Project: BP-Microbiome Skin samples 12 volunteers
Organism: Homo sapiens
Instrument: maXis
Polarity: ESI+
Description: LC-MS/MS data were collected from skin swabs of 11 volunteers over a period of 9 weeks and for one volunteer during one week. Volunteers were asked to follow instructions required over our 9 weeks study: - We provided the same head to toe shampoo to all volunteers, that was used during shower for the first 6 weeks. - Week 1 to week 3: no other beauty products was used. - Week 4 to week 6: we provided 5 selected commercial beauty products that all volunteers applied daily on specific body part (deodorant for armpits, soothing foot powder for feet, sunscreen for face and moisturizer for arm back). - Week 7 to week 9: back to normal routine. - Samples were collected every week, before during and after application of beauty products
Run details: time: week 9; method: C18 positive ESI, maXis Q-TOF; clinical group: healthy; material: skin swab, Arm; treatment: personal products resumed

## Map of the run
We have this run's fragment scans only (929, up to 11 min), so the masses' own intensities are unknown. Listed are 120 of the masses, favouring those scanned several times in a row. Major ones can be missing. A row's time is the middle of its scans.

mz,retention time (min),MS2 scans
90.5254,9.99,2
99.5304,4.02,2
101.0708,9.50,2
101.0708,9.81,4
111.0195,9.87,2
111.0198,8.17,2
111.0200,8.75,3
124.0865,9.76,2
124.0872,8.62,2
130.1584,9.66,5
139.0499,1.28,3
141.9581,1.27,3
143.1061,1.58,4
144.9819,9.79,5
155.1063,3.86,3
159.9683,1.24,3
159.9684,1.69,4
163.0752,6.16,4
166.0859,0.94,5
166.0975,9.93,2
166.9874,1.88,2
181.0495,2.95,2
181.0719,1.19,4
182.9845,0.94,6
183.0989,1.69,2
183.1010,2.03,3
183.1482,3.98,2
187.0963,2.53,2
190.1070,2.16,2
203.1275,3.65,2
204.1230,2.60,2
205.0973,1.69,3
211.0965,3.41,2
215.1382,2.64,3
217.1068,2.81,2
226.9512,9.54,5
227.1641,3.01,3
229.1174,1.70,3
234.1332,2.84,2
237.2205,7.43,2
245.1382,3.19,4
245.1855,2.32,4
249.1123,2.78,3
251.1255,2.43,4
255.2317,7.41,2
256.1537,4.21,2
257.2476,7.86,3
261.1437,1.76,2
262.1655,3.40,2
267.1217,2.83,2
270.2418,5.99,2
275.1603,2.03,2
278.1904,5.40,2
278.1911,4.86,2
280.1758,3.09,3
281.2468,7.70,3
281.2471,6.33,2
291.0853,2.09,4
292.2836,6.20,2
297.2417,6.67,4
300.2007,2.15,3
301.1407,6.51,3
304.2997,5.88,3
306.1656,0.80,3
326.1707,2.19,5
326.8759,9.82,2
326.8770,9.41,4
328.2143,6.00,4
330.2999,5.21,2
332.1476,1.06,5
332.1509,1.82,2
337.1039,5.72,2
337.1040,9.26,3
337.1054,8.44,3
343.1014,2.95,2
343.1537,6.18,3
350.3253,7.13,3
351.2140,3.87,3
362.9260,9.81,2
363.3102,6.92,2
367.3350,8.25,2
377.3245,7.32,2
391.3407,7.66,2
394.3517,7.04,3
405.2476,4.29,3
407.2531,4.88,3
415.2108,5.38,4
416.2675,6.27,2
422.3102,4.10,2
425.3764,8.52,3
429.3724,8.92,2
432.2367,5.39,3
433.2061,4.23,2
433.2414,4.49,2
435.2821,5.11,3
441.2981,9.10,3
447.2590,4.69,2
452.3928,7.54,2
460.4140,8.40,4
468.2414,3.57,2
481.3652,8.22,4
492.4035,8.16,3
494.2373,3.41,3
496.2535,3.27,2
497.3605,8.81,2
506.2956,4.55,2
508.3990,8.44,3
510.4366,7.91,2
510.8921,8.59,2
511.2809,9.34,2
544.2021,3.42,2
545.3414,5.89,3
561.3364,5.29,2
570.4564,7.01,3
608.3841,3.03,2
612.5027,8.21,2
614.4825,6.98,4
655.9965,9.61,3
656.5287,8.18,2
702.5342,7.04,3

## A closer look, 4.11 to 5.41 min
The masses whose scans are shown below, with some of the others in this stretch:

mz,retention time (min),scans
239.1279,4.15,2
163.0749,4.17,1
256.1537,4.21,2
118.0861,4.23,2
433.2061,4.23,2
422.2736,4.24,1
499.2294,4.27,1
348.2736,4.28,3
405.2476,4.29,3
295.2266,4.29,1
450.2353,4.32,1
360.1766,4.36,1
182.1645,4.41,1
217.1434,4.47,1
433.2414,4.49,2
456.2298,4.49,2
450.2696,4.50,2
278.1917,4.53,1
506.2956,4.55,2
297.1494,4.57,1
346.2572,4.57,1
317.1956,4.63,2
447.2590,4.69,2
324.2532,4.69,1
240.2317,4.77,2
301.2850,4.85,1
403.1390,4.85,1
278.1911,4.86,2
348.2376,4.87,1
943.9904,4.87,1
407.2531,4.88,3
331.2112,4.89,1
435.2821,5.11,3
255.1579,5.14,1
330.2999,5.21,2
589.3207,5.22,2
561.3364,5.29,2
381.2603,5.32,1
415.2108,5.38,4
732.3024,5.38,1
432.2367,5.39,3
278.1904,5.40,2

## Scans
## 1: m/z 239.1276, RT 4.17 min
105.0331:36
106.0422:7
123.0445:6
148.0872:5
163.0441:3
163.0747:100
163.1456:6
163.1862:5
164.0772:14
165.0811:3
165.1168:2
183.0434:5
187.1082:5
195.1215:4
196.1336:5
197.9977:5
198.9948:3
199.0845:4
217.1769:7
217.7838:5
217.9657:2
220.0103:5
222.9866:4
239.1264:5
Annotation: Likely formula C13H18O4 ([M+H]+, ion C13H19O4+). A better scan would help confirm this.
Peaks:
- m/z 105.0331 C7H5O+
- m/z 123.0445 C7H7O2+
- m/z 163.0747 C10H11O2+ (loss of C3H8O2)
- m/z 239.1264 C13H19O4+ (precursor)

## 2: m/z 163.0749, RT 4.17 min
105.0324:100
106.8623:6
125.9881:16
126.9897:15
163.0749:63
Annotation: Likely formula C10H10O2 ([M+H]+, ion C10H11O2+).
Peaks:
- m/z 105.0324 C7H5O+ (loss of C3H6O)
- m/z 163.0749 C10H11O2+ (precursor)
Ranked candidates for C10H10O2 [M+H]+:
- Allyl benzoate, C=CCOC(=O)c1ccccc1 0.25
- Benzoylacetone, CC(=O)CC(=O)c1ccccc1 0.08
- 1-(7-methoxycyclohepta-1,3,4,6-tetraen-1-yl)ethanone, COC1=CC=C=CC=C1C(C)=O 0.06
- other 0.61

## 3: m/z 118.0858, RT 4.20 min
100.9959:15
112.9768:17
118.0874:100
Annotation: Best ion formula, uncertain: C5H12NO2+. A better scan would help confirm this.

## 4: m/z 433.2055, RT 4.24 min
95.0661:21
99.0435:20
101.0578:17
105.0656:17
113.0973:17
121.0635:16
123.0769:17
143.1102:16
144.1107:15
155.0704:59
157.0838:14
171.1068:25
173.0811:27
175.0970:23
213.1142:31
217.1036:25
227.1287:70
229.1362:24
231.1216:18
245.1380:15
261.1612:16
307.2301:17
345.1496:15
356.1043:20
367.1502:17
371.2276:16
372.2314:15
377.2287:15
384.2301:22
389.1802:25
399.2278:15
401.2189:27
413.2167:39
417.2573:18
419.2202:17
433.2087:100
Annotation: Ion formula C20H33O10+; adduct and structure open. A better scan would help confirm this. Much of the strong signal is not assigned to this ion.

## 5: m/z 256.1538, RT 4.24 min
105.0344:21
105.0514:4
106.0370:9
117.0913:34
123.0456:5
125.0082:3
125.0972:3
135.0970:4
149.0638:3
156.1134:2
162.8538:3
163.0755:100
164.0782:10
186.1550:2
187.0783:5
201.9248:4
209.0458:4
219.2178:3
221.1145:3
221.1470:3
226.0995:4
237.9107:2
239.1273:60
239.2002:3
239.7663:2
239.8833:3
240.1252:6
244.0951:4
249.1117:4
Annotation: Elutes with scan 1, and together they fit one molecule, C13H18O4, as [M+H]+ there and [M+NH4]+ here. So this ion is probably C13H22NO4+.
Peaks:
- m/z 105.0344 C7H5O+
- m/z 117.0913 C6H13O2+
- m/z 163.0755 C10H11O2+
- m/z 239.1273 C13H19O4+ (loss of NH3)

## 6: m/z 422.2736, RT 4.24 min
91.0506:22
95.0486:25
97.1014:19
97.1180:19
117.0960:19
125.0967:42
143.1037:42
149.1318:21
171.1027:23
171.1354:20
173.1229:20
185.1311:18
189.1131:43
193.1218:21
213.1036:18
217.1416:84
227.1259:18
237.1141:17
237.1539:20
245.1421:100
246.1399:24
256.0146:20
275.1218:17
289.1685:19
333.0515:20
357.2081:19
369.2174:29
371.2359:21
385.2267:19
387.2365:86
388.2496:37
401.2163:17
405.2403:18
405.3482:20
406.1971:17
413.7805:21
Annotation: Ion formula C20H40NO8+; adduct and structure open. A better scan would help confirm this. Much of the strong signal is not assigned to this ion.

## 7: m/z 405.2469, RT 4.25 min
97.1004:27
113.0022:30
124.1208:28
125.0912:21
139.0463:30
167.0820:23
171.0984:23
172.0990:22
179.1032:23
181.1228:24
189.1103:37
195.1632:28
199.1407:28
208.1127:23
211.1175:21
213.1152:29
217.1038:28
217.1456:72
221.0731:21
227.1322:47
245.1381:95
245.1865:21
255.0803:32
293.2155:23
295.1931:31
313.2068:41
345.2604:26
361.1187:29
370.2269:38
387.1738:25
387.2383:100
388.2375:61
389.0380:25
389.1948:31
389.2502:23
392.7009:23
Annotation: Best ion formula, uncertain: C21H35F2O5+. A better scan would help confirm this. Much of the strong signal is not assigned to this ion.

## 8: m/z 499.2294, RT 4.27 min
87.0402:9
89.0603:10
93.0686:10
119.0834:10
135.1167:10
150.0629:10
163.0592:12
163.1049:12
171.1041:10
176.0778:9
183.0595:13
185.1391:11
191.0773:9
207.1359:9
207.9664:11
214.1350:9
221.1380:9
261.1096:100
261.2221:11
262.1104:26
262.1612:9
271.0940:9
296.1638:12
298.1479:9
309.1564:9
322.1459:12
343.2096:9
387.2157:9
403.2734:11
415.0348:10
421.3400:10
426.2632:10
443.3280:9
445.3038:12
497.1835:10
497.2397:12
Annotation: Ion formula C26H36NaO8+; adduct and structure open. Another ion of the same compound would help confirm this.

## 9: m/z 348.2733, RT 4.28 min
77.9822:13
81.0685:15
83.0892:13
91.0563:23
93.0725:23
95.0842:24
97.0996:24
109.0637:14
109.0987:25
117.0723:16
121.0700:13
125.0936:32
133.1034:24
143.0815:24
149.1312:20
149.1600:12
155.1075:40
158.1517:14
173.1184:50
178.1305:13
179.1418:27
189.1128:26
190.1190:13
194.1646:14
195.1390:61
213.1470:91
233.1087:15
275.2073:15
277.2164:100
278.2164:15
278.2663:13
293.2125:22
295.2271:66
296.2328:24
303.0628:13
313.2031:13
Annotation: Best ion formula, uncertain: C18H38NO5+. Much of the strong signal is not assigned to this ion.

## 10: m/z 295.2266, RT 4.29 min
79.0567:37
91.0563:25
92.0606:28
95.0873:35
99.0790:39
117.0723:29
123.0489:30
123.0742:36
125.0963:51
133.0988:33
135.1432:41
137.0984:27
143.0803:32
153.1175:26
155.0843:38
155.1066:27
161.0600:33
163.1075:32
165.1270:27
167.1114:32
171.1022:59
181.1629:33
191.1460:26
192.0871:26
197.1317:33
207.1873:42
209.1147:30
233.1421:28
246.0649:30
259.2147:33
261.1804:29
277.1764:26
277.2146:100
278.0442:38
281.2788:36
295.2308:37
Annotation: Ion formula C18H31O3+; adduct and structure open. Much of the strong signal is not assigned to this ion.

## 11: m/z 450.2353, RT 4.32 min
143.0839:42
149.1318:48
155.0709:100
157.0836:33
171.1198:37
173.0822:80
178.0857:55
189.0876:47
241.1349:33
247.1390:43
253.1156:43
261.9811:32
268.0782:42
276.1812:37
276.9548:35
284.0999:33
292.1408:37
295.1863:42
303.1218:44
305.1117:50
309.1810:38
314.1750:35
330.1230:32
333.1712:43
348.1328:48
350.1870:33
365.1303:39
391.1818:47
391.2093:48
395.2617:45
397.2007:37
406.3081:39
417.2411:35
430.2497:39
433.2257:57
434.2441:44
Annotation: Best ion formula, uncertain: C20H36NO10+. A better scan would help confirm this.

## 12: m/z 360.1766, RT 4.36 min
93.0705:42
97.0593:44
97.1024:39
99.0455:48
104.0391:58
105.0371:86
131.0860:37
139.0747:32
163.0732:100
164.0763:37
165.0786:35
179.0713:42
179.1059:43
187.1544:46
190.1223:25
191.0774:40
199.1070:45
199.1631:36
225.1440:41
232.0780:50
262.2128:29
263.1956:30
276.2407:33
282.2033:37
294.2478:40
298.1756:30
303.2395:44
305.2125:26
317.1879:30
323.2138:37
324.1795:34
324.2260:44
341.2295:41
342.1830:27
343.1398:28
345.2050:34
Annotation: Small ions: 131.0860 C10H11+, 97.1024 C7H13+, 93.0705 C7H9+. No formula scored well. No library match.

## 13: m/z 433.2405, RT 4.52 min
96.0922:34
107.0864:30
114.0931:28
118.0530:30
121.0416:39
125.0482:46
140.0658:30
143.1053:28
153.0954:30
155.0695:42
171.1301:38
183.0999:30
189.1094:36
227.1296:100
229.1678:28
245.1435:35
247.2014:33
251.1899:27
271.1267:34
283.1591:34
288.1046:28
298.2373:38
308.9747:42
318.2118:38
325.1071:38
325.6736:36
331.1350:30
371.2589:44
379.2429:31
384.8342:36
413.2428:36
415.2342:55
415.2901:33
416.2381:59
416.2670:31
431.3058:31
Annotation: Best ion formula, uncertain: C21H37O9+. A better scan would help confirm this. Much of the strong signal is not assigned to this ion.

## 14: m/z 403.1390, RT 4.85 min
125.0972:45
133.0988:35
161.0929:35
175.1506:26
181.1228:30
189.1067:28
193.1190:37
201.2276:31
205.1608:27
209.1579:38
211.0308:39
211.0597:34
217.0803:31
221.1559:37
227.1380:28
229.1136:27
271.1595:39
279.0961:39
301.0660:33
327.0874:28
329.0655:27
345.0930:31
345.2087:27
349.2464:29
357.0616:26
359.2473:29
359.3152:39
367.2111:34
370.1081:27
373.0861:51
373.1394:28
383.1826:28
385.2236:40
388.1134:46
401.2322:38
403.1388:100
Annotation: Ion formula C21H23O8+; adduct and structure open. A better scan would help confirm this. Much of the strong signal is not assigned to this ion.

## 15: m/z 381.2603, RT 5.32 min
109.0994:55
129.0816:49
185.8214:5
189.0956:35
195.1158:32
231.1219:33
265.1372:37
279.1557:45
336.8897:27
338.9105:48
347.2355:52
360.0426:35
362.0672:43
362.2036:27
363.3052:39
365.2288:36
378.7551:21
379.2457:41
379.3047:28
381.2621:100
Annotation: Best ion formula, uncertain: C20H38NaO5+. Another ion of the same compound would help confirm this.

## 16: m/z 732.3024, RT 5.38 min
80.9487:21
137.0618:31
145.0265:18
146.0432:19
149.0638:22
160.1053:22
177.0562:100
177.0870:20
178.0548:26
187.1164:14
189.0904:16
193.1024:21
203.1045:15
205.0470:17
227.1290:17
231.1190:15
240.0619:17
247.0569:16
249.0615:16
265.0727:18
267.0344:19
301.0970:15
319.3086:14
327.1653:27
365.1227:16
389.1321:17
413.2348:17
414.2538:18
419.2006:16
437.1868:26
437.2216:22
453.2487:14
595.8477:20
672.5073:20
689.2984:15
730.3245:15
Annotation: Best ion formula, uncertain: C40H46NO12+.
Peaks:
- m/z 189.0904 C12H13O2+
- m/z 193.1024 C15H13+
- m/z 227.1290 C12H19O4+
- m/z 249.0615 C9H13O8+
- m/z 267.0344 C8H11O10+
- m/z 327.1653 C13H27O9+
- m/z 365.1227 C18H21O8+
- m/z 389.1321 C31H17+
- m/z 419.2006 C30H27O2+
- m/z 453.2487 C24H37O8+
- m/z 689.2984 C39H45O11+ (loss of HNCO)

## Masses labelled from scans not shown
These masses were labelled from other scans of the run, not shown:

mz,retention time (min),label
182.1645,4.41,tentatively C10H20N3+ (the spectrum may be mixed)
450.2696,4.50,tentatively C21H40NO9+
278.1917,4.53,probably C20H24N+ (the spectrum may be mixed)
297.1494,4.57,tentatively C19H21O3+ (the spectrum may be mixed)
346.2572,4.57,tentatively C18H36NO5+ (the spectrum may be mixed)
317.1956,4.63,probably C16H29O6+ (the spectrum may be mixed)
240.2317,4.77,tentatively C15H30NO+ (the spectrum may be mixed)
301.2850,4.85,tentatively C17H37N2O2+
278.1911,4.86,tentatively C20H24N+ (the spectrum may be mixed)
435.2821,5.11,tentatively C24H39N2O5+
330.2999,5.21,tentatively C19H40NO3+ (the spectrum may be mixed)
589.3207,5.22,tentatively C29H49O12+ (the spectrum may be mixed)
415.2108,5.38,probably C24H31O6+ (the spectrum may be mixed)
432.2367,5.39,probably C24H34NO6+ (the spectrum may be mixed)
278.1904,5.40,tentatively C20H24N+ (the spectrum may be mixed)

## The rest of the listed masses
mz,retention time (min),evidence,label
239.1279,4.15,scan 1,probably C13H18O4 [M+H]+
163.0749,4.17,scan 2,probably C10H10O2 [M+H]+
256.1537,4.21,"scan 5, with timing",probably [M+NH4]+ of the molecule that gives 239.1279 (C13H18O4)
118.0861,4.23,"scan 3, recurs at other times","tentatively C5H12NO2+ (perhaps background, or a peak's tail)"
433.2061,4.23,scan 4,probably C20H33O10+ (the spectrum may be mixed)
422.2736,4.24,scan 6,probably C20H40NO8+ (the spectrum may be mixed)
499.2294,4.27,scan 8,probably C26H36NaO8+
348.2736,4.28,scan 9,tentatively C18H38NO5+ (the spectrum may be mixed)
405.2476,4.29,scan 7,tentatively C21H35F2O5+ (the spectrum may be mixed)
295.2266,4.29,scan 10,probably C18H31O3+ (the spectrum may be mixed)
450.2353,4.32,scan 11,tentatively C20H36NO10+
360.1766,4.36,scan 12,no label
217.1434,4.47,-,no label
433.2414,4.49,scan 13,tentatively C21H37O9+ (the spectrum may be mixed)
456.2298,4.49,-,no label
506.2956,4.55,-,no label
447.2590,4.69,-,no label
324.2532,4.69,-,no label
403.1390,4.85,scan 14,probably C21H23O8+ (the spectrum may be mixed)
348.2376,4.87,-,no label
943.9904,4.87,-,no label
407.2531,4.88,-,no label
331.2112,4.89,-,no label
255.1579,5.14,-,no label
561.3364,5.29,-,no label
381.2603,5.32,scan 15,tentatively C20H38NaO5+
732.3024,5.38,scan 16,tentatively C40H46NO12+

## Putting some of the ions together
- At 4.15 min, 2 masses probably come from one molecule, C13H18O4: 239.1279 [M+H]+ and 256.1537 [M+NH4]+.